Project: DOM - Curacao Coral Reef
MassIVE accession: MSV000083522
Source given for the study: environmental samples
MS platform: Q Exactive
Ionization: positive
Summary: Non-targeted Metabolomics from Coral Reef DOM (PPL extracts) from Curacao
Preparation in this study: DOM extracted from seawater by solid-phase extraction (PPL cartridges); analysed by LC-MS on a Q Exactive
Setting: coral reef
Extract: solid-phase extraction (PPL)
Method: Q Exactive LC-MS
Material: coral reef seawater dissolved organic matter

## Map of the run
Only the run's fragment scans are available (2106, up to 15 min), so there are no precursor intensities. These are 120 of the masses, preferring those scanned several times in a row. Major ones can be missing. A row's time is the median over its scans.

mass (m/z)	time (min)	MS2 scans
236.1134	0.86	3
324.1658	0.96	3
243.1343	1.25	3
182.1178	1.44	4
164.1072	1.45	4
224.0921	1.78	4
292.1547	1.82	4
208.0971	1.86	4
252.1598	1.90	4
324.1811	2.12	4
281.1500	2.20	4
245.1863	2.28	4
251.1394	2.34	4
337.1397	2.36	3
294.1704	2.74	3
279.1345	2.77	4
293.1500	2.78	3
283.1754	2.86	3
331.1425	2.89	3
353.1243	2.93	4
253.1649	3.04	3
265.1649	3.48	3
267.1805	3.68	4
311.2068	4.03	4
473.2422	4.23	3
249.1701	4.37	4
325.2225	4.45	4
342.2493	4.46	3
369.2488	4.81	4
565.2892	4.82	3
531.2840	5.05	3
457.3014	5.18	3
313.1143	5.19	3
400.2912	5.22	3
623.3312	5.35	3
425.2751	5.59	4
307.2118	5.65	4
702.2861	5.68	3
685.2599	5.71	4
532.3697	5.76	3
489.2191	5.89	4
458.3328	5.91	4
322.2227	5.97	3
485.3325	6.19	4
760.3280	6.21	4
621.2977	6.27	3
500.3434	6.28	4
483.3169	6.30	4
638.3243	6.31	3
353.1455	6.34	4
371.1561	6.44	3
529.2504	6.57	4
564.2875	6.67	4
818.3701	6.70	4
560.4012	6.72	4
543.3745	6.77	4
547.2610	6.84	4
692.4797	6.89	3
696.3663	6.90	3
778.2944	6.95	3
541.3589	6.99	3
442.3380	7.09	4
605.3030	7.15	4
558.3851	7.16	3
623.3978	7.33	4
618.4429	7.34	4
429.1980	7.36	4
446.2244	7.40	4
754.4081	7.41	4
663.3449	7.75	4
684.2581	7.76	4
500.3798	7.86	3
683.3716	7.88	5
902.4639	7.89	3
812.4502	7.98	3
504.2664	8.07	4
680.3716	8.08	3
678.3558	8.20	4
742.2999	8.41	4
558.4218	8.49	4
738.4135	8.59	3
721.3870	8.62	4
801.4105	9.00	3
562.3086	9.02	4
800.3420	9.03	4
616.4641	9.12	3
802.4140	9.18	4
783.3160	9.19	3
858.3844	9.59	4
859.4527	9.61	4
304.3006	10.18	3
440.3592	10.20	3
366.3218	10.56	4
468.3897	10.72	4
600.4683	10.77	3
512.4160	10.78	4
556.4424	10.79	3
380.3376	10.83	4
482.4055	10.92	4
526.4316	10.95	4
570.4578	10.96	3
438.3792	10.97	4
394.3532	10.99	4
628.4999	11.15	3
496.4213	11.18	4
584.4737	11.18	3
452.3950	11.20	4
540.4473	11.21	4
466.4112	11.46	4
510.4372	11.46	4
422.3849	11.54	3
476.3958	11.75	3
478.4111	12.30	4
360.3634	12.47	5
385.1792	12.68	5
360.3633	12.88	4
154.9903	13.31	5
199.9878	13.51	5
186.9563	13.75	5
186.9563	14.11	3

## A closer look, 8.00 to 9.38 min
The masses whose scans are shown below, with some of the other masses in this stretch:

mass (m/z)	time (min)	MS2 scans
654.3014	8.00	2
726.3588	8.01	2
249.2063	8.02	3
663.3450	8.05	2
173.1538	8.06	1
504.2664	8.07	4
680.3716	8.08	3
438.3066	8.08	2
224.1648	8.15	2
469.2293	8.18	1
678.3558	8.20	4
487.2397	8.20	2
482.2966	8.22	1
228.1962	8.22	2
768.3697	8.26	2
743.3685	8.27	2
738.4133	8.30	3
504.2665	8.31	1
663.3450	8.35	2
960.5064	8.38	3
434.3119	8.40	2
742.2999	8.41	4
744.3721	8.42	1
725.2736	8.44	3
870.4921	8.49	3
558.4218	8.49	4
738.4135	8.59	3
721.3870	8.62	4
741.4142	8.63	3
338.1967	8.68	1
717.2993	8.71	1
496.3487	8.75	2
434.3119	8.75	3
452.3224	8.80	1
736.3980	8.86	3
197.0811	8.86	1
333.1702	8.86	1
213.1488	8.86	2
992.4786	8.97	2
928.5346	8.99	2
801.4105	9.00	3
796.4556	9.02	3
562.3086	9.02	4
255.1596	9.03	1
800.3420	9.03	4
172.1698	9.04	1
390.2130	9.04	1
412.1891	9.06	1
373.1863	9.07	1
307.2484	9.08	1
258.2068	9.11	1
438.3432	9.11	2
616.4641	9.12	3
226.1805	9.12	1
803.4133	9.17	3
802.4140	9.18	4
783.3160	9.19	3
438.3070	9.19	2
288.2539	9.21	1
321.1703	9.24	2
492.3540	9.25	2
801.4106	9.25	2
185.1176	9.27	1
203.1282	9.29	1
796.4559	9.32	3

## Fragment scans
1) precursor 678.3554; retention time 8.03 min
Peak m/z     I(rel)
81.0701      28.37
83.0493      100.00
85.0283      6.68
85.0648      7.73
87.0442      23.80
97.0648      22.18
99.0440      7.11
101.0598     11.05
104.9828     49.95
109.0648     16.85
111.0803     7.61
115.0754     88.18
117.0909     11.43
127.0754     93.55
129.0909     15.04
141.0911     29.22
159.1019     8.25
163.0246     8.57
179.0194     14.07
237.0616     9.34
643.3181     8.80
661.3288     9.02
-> Ranked ion formulas (unconfirmed): C28H56NO17+ 0.75. Top candidate: [M+NH4]+ of C28H52O17. Assuming C28H56NO17+: peaks explained: 661.3288 C28H53O17+, 643.3181 C28H51O16+, 237.0616 C8H13O8+, 179.0194 C5H7O7+, 163.0246 C5H7O6+, 159.1019 C8H15O3+, 141.0911 C8H13O2+, 129.0909 C7H13O2+, 127.0754 C7H11O2+, 117.0909 C6H13O2+, 115.0754 C6H11O2+, 111.0803 C7H11O+, 109.0648 C7H9O+, 104.9828 C2HO5+, 101.0598 C5H9O2+, 99.0440 C5H7O2+, 97.0648 C6H9O+, 87.0442 C4H7O2+, 85.0648 C5H9O+, 85.0283 C4H5O2+, 83.0493 C5H7O+, 81.0701 C6H9+.

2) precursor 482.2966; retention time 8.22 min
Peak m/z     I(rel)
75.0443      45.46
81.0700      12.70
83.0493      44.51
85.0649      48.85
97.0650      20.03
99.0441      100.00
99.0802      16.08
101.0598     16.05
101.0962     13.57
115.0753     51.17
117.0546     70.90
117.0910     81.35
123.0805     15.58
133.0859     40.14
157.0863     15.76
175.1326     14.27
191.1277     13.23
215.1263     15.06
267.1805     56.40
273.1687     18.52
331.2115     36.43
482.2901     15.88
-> C22H44NO10+; most likely C22H40O10 as [M+NH4]+. No structure assigned. Confidence 0.97.
Peak formulas, by exact mass:
331.2115: C17H31O6+
267.1805: C12H27O6+
191.1277: C9H19O4+
175.1326: C9H19O3+
157.0863: C8H13O3+
133.0859: C6H13O3+
123.0805: C8H11O+
117.0910: C6H13O2+
117.0546: C5H9O3+
115.0753: C6H11O2+
101.0962: C6H13O+
101.0598: C5H9O2+
99.0802: C6H11O+
99.0441: C5H7O2+
97.0650: C6H9O+
85.0649: C5H9O+
83.0493: C5H7O+
81.0700: C6H9+
75.0443: C3H7O2+

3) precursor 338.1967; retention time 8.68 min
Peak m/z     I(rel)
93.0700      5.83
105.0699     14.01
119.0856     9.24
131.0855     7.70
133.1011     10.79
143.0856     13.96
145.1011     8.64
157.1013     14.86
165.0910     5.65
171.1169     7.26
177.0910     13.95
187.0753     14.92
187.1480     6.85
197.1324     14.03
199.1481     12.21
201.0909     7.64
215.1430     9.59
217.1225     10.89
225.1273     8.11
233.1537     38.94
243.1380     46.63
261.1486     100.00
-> C18H28NO5+; most likely C18H24O5 as [M+NH4]+. No structure assigned. Confidence 0.99.
Peak formulas, by exact mass:
261.1486: C16H21O3+ (loss of C2H7NO2)
243.1380: C16H19O2+
233.1537: C15H21O2+
225.1273: C16H17O+
217.1225: C14H17O2+
215.1430: C15H19O+
199.1481: C15H19+
197.1324: C15H17+
187.1480: C14H19+
177.0910: C11H13O2+
171.1169: C13H15+
165.0910: C10H13O2+
157.1013: C12H13+
145.1011: C11H13+
143.0856: C11H11+
133.1011: C10H13+
131.0855: C10H11+
119.0856: C9H11+
105.0699: C8H9+
93.0700: C7H9+
Structure candidates for C18H24O5 [M+NH4]+, most likely first:
CC(=O)OC1C=C(C)CCC2OC2(C)CC2OC(=O)C3(CC3)C12: 6%
CC(=O)OC1C2C(CC(C)C3CCC(=O)C31C)OC(=O)C21CC1: 4%
C=C1CCC(OC(C)=O)C2(C)CC3(O)C(=O)OCC(C)=C3CC12: 3%
none of these: 87%

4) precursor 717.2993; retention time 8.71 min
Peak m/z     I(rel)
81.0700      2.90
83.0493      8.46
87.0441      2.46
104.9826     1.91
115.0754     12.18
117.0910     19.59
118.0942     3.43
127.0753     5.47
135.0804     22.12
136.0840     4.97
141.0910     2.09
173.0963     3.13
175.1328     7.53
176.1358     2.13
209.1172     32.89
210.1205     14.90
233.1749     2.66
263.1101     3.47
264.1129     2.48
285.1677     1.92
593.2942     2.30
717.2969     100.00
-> Small ions: 141.0910 C8H13O2+, 135.0804 C9H11O+, 127.0753 C7H11O2+, 117.0910 C6H13O2+, 115.0754 C6H11O2+, 87.0441 C4H7O2+, 83.0493 C5H7O+, 81.0700 C6H9+.

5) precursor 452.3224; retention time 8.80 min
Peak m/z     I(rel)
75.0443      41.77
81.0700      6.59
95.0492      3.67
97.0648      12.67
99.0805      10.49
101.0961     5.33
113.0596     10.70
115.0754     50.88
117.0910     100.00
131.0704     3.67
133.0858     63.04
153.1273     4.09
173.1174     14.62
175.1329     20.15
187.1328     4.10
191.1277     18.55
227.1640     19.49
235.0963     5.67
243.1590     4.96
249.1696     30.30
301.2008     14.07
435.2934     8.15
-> C22H46NO8+; most likely C22H42O8 as [M+NH4]+. No structure assigned. Confidence 0.97.
Peak formulas, by exact mass:
249.1696: C12H25O5+
243.1590: C13H23O4+
235.0963: C13H15O4+
227.1640: C13H23O3+
191.1277: C9H19O4+
187.1328: C10H19O3+
175.1329: C9H19O3+
173.1174: C9H17O3+
153.1273: C10H17O+
133.0858: C6H13O3+
117.0910: C6H13O2+
115.0754: C6H11O2+
113.0596: C6H9O2+
101.0961: C6H13O+
99.0805: C6H11O+
97.0648: C6H9O+
81.0700: C6H9+
75.0443: C3H7O2+

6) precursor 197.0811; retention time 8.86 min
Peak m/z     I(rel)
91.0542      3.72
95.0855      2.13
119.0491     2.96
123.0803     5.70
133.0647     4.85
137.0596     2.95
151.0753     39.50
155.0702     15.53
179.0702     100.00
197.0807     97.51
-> [M+H]+ of Xanthoxylin (C10H12O4); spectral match. COc1cc(O)c(C(C)=O)c(OC)c1.
Peak formulas, by exact mass:
197.0807: precursor
179.0702: C10H11O3+ (loss of H2O)
155.0702: C8H11O3+ (loss of C2H2O)
151.0753: C9H11O2+ (loss of CH2O2)
137.0596: C8H9O2+ (loss of C2H4O2)
133.0647: C9H9O+ (loss of CH2O2 + H2O)
123.0803: C8H11O+ (loss of C2H2O3)
119.0491: C8H7O+ (loss of C2H6O3)
91.0542: C7H7+

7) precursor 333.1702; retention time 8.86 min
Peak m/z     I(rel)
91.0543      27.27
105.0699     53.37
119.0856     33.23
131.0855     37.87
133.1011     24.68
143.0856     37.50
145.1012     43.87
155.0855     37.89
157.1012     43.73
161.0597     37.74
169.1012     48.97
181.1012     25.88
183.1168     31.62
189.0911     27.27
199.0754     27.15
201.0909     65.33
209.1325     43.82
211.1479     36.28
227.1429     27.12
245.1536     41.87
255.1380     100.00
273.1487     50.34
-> Ion formula C19H25O5+; adduct and structure open. Confidence 0.99.
Peak formulas, by exact mass:
273.1487: C17H21O3+ (loss of C2H4O2)
255.1380: C17H19O2+ (loss of C2H6O3)
245.1536: C16H21O2+ (loss of C3H4O3)
227.1429: C16H19O+
211.1479: C16H19+
209.1325: C16H17+
201.0909: C13H13O2+
199.0754: C13H11O2+
189.0911: C12H13O2+
183.1168: C14H15+
181.1012: C14H13+
169.1012: C13H13+
161.0597: C10H9O2+
157.1012: C12H13+
155.0855: C12H11+
145.1012: C11H13+
143.0856: C11H11+
133.1011: C10H13+
131.0855: C10H11+
119.0856: C9H11+
105.0699: C8H9+
91.0543: C7H7+

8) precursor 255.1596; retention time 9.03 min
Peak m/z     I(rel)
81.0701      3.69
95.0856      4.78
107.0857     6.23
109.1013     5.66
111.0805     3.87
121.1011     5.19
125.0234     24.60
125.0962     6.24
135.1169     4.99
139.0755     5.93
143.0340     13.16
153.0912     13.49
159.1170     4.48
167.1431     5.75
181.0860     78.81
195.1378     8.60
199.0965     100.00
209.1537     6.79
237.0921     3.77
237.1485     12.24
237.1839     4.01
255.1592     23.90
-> Ion formula C14H23O4+; adduct and structure open. Confidence 0.99.
Peak formulas, by exact mass:
255.1592: precursor
237.1485: C14H21O3+ (loss of H2O)
209.1537: C13H21O2+ (loss of CH2O2)
199.0965: C10H15O4+ (loss of C4H8)
195.1378: C12H19O2+ (loss of C2H4O2)
181.0860: C10H13O3+ (loss of C4H10O)
167.1431: C11H19O+ (loss of C3H4O3)
159.1170: C12H15+
153.0912: C9H13O2+
143.0340: C6H7O4+
139.0755: C8H11O2+
135.1169: C10H15+
125.0962: C8H13O+
125.0234: C6H5O3+
121.1011: C9H13+
109.1013: C8H13+
107.0857: C8H11+
95.0856: C7H11+

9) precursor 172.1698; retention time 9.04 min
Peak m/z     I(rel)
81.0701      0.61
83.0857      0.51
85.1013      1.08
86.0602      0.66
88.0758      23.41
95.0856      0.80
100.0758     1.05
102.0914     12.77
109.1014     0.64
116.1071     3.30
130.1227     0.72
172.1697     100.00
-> C10H22NO+; most likely C10H21NO as [M+H]+. No structure assigned. Confidence 1.00.
Peak formulas, by exact mass:
172.1697: precursor
116.1071: C6H14NO+ (loss of C4H8)
102.0914: C5H12NO+ (loss of C5H10)
100.0758: C5H10NO+ (loss of C5H12)
88.0758: C4H10NO+ (loss of C6H12)
85.1013: C6H13+ (loss of C4H9NO)
Structure candidates for C10H21NO [M+H]+, most likely first:
Decanamide, CCCCCCCCCC(N)=O: 20%
none of these: 80%

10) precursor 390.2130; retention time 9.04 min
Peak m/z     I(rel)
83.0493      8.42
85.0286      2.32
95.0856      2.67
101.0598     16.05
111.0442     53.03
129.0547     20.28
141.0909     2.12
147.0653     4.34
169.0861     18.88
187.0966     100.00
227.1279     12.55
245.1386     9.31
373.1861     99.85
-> Ion formula C18H32NO8+; adduct and structure open. Confidence 1.00.
Peak formulas, by exact mass:
373.1861: C18H29O8+ (loss of NH3)
245.1386: C12H21O5+
227.1279: C12H19O4+
187.0966: C9H15O4+
169.0861: C9H13O3+
147.0653: C6H11O4+
129.0547: C6H9O3+
111.0442: C6H7O2+
101.0598: C5H9O2+
83.0493: C5H7O+

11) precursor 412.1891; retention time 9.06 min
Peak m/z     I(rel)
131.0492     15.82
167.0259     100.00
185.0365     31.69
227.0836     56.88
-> C21H31ClNO5+; most likely C21H27ClO5 as [M+NH4]+. No structure assigned. Confidence 0.98.
Peak formulas, by exact mass:
227.0836: C12H16ClO2+
185.0365: C9H10ClO2+
167.0259: C9H8ClO+
131.0492: C9H7O+
Structure candidates for C21H27ClO5 [M+NH4]+, most likely first:
CC(C)(c1ccc(OCC(O)CO)cc1)c1ccc(OCC(O)CCl)cc1: 21%
none of these: 79%

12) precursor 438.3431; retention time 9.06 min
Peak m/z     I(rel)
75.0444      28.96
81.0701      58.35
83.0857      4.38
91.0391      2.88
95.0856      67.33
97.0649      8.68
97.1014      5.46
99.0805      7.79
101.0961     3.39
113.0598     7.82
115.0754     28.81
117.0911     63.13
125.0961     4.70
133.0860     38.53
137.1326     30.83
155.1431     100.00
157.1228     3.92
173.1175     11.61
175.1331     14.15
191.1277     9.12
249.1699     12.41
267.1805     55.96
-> C22H48NO7+; most likely C22H44O7 as [M+NH4]+. No structure assigned. Confidence 0.97.
Peak formulas, by exact mass:
267.1805: C12H27O6+
249.1699: C12H25O5+
191.1277: C9H19O4+
175.1331: C9H19O3+
173.1175: C9H17O3+
155.1431: C10H19O+
137.1326: C10H17+
133.0860: C6H13O3+
125.0961: C8H13O+
117.0911: C6H13O2+
115.0754: C6H11O2+
113.0598: C6H9O2+
99.0805: C6H11O+
97.1014: C7H13+
97.0649: C6H9O+
95.0856: C7H11+
83.0857: C6H11+
81.0701: C6H9+
75.0444: C3H7O2+

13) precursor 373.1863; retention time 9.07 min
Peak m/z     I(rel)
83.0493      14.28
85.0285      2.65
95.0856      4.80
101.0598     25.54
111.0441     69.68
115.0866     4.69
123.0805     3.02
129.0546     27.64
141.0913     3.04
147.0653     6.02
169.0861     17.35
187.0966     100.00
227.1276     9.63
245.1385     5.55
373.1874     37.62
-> Ion formula C18H29O8+; adduct and structure open. Confidence 0.96.
Peak formulas, by exact mass:
373.1874: precursor
245.1385: C12H21O5+
227.1276: C12H19O4+
187.0966: C9H15O4+
169.0861: C9H13O3+
147.0653: C6H11O4+
129.0546: C6H9O3+
111.0441: C6H7O2+
101.0598: C5H9O2+
95.0856: C7H11+
83.0493: C5H7O+

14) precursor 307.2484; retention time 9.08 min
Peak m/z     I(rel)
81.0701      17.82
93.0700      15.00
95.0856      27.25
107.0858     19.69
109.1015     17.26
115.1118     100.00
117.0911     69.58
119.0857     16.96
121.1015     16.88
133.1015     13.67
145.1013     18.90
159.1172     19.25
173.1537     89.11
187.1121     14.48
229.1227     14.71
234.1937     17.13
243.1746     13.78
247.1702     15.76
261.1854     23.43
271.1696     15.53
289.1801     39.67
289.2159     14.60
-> C16H35O5+; most likely C16H34O5 as [M+H]+. No structure assigned. Confidence 0.97.
Peak formulas, by exact mass:
173.1537: C10H21O2+
159.1172: C12H15+
145.1013: C11H13+
133.1015: C10H13+
121.1015: C9H13+
119.0857: C9H11+
117.0911: C6H13O2+
115.1118: C7H15O+
109.1015: C8H13+
107.0858: C8H11+
95.0856: C7H11+
93.0700: C7H9+
81.0701: C6H9+
Structure candidates for C16H34O5 [M+H]+, most likely first:
CCCCOCC(C)OCC(C)OCC(C)OCC(C)O: 9%
2-[2-[2-(2-butoxypropoxy)propoxy]propoxy]propan-1-ol, CCCCOC(C)COC(C)COC(C)COC(C)CO: 3%
none of these: 88%

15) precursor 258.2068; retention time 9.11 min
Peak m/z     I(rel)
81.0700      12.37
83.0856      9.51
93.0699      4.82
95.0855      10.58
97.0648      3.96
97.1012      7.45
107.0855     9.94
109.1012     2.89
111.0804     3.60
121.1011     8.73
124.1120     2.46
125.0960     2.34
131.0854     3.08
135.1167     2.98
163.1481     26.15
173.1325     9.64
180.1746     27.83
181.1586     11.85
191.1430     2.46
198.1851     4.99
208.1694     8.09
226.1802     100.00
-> C14H28NO3+; most likely C14H27NO3 as [M+H]+. No structure assigned. Confidence 0.99.
Peak formulas, by exact mass:
226.1802: C13H24NO2+ (loss of CH4O)
208.1694: C13H22NO+
198.1851: C12H24NO+ (loss of C2H4O2)
181.1586: C12H21O+ (loss of C2H7NO2)
180.1746: C12H22N+ (loss of C2H6O3)
173.1325: C13H17+
163.1481: C12H19+
121.1011: C9H13+
107.0855: C8H11+
97.1012: C7H13+
95.0855: C7H11+
93.0699: C7H9+
83.0856: C6H11+
81.0700: C6H9+
Structure candidates for C14H27NO3 [M+H]+, most likely first:
COC(=O)CCCCCCCCCCCC(N)=O (in silico): 9%
14-amino-14-oxotetradecanoic acid, NC(=O)CCCCCCCCCCCCC(=O)O (in silico): 3%
none of these: 88%

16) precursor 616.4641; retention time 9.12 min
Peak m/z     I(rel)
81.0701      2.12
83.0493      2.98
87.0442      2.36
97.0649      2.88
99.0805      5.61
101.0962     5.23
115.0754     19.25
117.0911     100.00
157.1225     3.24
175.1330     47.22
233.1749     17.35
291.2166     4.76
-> PPG (10), CC(O)COC(C)COC(C)COC(C)COC(C)COC(C)COC(C)COC(C)COC(C)COC(C)CO or a close isomer (C30H62O11, [M+NH4]+). Confidence 0.95.
Peak formulas, by exact mass:
291.2166: C15H31O5+
233.1749: C12H25O4+
175.1330: C9H19O3+
117.0911: C6H13O2+
115.0754: C6H11O2+
101.0962: C6H13O+
99.0805: C6H11O+
Structure candidates for C30H62O11 [M+NH4]+, most likely first:
PPG (10), CC(O)COC(C)COC(C)COC(C)COC(C)COC(C)COC(C)COC(C)COC(C)COC(C)CO: 48%
CC(O)COC(C)COC(C)COC(C)COC(C)COCC(C)OCC(C)OCC(C)OCC(C)OCC(C)O: 10%
none of these: 42%

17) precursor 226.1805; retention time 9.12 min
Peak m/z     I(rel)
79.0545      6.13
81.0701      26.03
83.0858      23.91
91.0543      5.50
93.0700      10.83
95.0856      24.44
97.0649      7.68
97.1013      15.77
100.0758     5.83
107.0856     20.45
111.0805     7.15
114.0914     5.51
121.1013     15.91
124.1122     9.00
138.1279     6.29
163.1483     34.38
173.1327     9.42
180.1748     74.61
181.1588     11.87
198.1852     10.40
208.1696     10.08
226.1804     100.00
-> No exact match. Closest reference: Brassylic acid, O=C(O)CCCCCCCCCCCC(=O)O ([M+H-H2O]+ 227.1642), shifted by -0.9840 (+HN -O). Ion formula C13H24NO2+. Probably O replaced by NH (such as acid to amide); the site is not known. The scaffold is a hypothesis.
Peak formulas, by exact mass:
226.1804: precursor
208.1696: C13H22NO+ (loss of H2O)
181.1588: C12H21O+ (loss of CH3NO)
180.1748: C12H22N+ (loss of CH2O2)
173.1327: C13H17+ (loss of 2 H2O + NH3)
163.1483: C12H19+ (loss of CH5NO2)
138.1279: C9H16N+ (loss of C4H8O2)
124.1122: C8H14N+
121.1013: C9H13+
114.0914: C6H12NO+
111.0805: C7H11O+
107.0856: C8H11+
100.0758: C5H10NO+
97.1013: C7H13+
97.0649: C6H9O+
95.0856: C7H11+
93.0700: C7H9+
91.0543: C7H7+
83.0858: C6H11+
81.0701: C6H9+
79.0545: C6H7+

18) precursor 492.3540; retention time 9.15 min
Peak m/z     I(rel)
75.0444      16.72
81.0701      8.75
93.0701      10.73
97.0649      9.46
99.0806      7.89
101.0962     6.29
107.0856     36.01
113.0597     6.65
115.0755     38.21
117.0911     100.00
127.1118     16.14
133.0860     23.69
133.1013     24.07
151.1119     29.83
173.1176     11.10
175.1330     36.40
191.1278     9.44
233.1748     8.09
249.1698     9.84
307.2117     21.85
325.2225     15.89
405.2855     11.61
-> C25H50NO8+; most likely C25H46O8 as [M+NH4]+. No structure assigned. Confidence 0.93.
Peak formulas, by exact mass:
405.2855: C21H41O7+ (loss of C4H9NO)
325.2225: C15H33O7+
307.2117: C15H31O6+
249.1698: C12H25O5+
233.1748: C12H25O4+
191.1278: C9H19O4+
175.1330: C9H19O3+
173.1176: C9H17O3+
151.1119: C10H15O+
133.1013: C10H13+
133.0860: C6H13O3+
127.1118: C8H15O+
117.0911: C6H13O2+
115.0755: C6H11O2+
113.0597: C6H9O2+
107.0856: C8H11+
101.0962: C6H13O+
99.0806: C6H11O+
97.0649: C6H9O+
93.0701: C7H9+
81.0701: C6H9+
75.0444: C3H7O2+

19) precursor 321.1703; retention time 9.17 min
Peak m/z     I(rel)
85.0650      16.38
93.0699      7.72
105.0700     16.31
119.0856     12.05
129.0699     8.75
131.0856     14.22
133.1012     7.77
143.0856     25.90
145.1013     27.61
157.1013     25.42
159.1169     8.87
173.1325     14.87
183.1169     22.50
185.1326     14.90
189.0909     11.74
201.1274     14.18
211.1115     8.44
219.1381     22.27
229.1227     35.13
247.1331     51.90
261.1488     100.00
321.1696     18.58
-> C18H25O5+; most likely C18H24O5 as [M+H]+. No structure assigned. Confidence 0.71.
Peak formulas, by exact mass:
321.1696: precursor
261.1488: C16H21O3+ (loss of C2H4O2)
247.1331: C15H19O3+ (loss of C3H6O2)
229.1227: C15H17O2+ (loss of C3H8O3)
219.1381: C14H19O2+
211.1115: C15H15O+
201.1274: C14H17O+
189.0909: C12H13O2+
185.1326: C14H17+
183.1169: C14H15+
173.1325: C13H17+
159.1169: C12H15+
157.1013: C12H13+
145.1013: C11H13+
143.0856: C11H11+
133.1012: C10H13+
131.0856: C10H11+
129.0699: C10H9+
119.0856: C9H11+
105.0700: C8H9+
93.0699: C7H9+
85.0650: C5H9O+

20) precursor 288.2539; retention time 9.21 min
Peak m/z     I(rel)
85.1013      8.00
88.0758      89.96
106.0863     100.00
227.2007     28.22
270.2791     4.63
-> Lauryl diethanolamide, CCCCCCCCCCCC(=O)N(CCO)CCO or a close isomer (C16H33NO3, [M+H]+). Confidence 0.99.
Peak formulas, by exact mass:
227.2007: C14H27O2+ (loss of C2H7NO)
106.0863: C4H12NO2+
88.0758: C4H10NO+
85.1013: C6H13+
Structure candidates for C16H33NO3 [M+H]+, most likely first:
Lauryl diethanolamide, CCCCCCCCCCCC(=O)N(CCO)CCO: 16%
none of these: 84%

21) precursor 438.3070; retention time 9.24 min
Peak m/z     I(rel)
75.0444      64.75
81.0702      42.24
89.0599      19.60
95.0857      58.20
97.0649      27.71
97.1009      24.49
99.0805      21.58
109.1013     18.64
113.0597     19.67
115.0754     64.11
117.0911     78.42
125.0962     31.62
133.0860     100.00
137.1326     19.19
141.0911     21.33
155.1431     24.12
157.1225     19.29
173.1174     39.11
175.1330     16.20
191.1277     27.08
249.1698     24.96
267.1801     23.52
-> C21H44NO8+; most likely C21H40O8 as [M+NH4]+. No structure assigned. Confidence 0.88.
Peak formulas, by exact mass:
267.1801: C12H27O6+
249.1698: C12H25O5+
191.1277: C9H19O4+
175.1330: C9H19O3+
173.1174: C9H17O3+
157.1225: C9H17O2+
155.1431: C10H19O+
141.0911: C8H13O2+
137.1326: C10H17+
133.0860: C6H13O3+
125.0962: C8H13O+
117.0911: C6H13O2+
115.0754: C6H11O2+
113.0597: C6H9O2+
109.1013: C8H13+
99.0805: C6H11O+
97.1009: C7H13+
97.0649: C6H9O+
95.0857: C7H11+
89.0599: C4H9O2+
81.0702: C6H9+
75.0444: C3H7O2+

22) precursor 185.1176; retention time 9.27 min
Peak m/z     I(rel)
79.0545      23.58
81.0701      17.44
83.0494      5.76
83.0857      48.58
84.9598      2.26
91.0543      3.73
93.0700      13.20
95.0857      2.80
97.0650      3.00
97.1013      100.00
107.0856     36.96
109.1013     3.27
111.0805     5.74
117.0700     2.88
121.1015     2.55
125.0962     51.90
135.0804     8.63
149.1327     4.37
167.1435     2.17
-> Ion formula C10H17O3+; adduct and structure open. Confidence 1.00.
Peak formulas, by exact mass:
135.0804: C9H11O+
125.0962: C8H13O+ (loss of C2H4O2)
111.0805: C7H11O+ (loss of C3H6O2)
107.0856: C8H11+ (loss of C2H6O3)
97.1013: C7H13+ (loss of C3H4O3)
93.0700: C7H9+ (loss of C3H8O3)
83.0857: C6H11+
83.0494: C5H7O+
81.0701: C6H9+
79.0545: C6H7+

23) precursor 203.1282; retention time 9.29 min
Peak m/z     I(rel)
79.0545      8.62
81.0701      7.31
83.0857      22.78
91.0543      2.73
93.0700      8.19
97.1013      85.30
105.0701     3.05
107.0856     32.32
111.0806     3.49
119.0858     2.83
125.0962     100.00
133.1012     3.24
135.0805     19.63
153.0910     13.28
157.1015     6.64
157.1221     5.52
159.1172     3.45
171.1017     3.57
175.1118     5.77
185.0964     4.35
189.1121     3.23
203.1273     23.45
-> Ion formula C10H19O4+; adduct and structure open. Possibly formed in the source. Confidence 1.00.
Peak formulas, by exact mass:
203.1273: precursor
157.1221: C9H17O2+ (loss of CH2O2)
153.0910: C9H13O2+
135.0805: C9H11O+
125.0962: C8H13O+ (loss of C2H6O3)
107.0856: C8H11+
97.1013: C7H13+
93.0700: C7H9+
83.0857: C6H11+
81.0701: C6H9+
79.0545: C6H7+

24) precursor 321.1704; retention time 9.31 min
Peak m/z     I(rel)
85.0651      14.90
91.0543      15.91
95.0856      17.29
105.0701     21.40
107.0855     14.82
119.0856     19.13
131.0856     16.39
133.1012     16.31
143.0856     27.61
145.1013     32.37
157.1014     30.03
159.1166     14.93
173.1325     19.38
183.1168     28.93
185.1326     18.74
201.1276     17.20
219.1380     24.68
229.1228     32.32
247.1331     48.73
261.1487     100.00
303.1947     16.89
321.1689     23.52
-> C18H25O5+; most likely C18H24O5 as [M+H]+. No structure assigned. Confidence 0.76.
Peak formulas, by exact mass:
321.1689: precursor
261.1487: C16H21O3+ (loss of C2H4O2)
247.1331: C15H19O3+ (loss of C3H6O2)
229.1228: C15H17O2+ (loss of C3H8O3)
219.1380: C14H19O2+
201.1276: C14H17O+
185.1326: C14H17+
183.1168: C14H15+
173.1325: C13H17+
159.1166: C12H15+
157.1014: C12H13+
145.1013: C11H13+
143.0856: C11H11+
133.1012: C10H13+
131.0856: C10H11+
119.0856: C9H11+
107.0855: C8H11+
105.0701: C8H9+
95.0856: C7H11+
91.0543: C7H7+
85.0651: C5H9O+

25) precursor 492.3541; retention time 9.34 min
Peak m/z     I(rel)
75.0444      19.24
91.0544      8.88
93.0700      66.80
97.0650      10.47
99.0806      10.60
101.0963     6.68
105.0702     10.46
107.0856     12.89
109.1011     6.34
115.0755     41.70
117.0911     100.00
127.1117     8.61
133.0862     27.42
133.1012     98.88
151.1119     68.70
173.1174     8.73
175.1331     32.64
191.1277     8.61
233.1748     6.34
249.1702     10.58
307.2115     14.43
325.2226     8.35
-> C25H50NO8+; most likely C25H46O8 as [M+NH4]+. No structure assigned. Confidence 0.94.
Peak formulas, by exact mass:
325.2226: C15H33O7+
307.2115: C15H31O6+
249.1702: C12H25O5+
233.1748: C12H25O4+
191.1277: C9H19O4+
175.1331: C9H19O3+
173.1174: C9H17O3+
151.1119: C10H15O+
133.1012: C10H13+
133.0862: C6H13O3+
127.1117: C8H15O+
117.0911: C6H13O2+
115.0755: C6H11O2+
109.1011: C8H13+
107.0856: C8H11+
105.0702: C8H9+
101.0963: C6H13O+
99.0806: C6H11O+
97.0650: C6H9O+
93.0700: C7H9+
91.0544: C7H7+
75.0444: C3H7O2+

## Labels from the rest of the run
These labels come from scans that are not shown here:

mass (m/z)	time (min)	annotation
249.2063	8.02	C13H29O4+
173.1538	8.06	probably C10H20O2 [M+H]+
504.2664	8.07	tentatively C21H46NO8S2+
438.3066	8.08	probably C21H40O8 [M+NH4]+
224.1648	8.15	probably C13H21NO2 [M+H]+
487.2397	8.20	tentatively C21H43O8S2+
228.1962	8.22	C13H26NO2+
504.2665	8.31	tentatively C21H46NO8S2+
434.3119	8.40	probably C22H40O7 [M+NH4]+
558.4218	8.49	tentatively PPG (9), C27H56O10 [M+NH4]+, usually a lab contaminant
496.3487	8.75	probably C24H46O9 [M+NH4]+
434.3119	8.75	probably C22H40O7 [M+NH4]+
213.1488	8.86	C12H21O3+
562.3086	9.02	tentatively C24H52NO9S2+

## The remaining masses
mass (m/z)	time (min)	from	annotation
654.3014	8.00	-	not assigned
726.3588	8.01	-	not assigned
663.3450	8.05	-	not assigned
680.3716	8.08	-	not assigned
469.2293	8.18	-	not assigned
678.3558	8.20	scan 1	not assigned
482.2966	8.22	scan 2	probably C22H40O10 [M+NH4]+
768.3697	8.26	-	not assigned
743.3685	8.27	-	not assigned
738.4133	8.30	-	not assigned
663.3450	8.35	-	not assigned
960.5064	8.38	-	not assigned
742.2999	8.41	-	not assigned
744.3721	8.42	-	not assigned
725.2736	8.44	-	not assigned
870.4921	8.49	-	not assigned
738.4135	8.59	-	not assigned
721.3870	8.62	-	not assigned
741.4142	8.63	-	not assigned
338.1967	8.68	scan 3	probably C18H24O5 [M+NH4]+
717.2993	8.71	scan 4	not assigned
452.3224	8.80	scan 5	probably C22H42O8 [M+NH4]+
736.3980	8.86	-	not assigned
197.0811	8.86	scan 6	putatively Xanthoxylin, C10H12O4 [M+H]+
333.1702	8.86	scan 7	C19H25O5+
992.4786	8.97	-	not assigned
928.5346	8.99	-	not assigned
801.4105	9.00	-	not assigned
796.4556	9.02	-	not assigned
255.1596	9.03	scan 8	C14H23O4+
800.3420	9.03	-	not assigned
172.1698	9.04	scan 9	probably C10H21NO [M+H]+
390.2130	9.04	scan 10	C18H32NO8+
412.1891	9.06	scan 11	probably C21H27ClO5 [M+NH4]+
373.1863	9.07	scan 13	C18H29O8+
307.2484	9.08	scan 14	probably C16H34O5 [M+H]+
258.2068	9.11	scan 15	probably C14H27NO3 [M+H]+
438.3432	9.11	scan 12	probably C22H44O7 [M+NH4]+
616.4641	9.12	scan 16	PPG (10) or an isomer, C30H62O11 [M+NH4]+, usually a lab contaminant
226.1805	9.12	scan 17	C13H24NO2+
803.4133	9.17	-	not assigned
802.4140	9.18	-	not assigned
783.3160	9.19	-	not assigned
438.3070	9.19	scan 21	probably C21H40O8 [M+NH4]+
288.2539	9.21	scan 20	Lauryl diethanolamide or an isomer, C16H33NO3 [M+H]+, usually a lab contaminant
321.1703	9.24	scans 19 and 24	probably C18H24O5 [M+H]+
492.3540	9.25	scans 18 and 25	probably C25H46O8 [M+NH4]+
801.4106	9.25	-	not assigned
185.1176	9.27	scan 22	C10H17O3+
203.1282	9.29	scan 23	C10H19O4+
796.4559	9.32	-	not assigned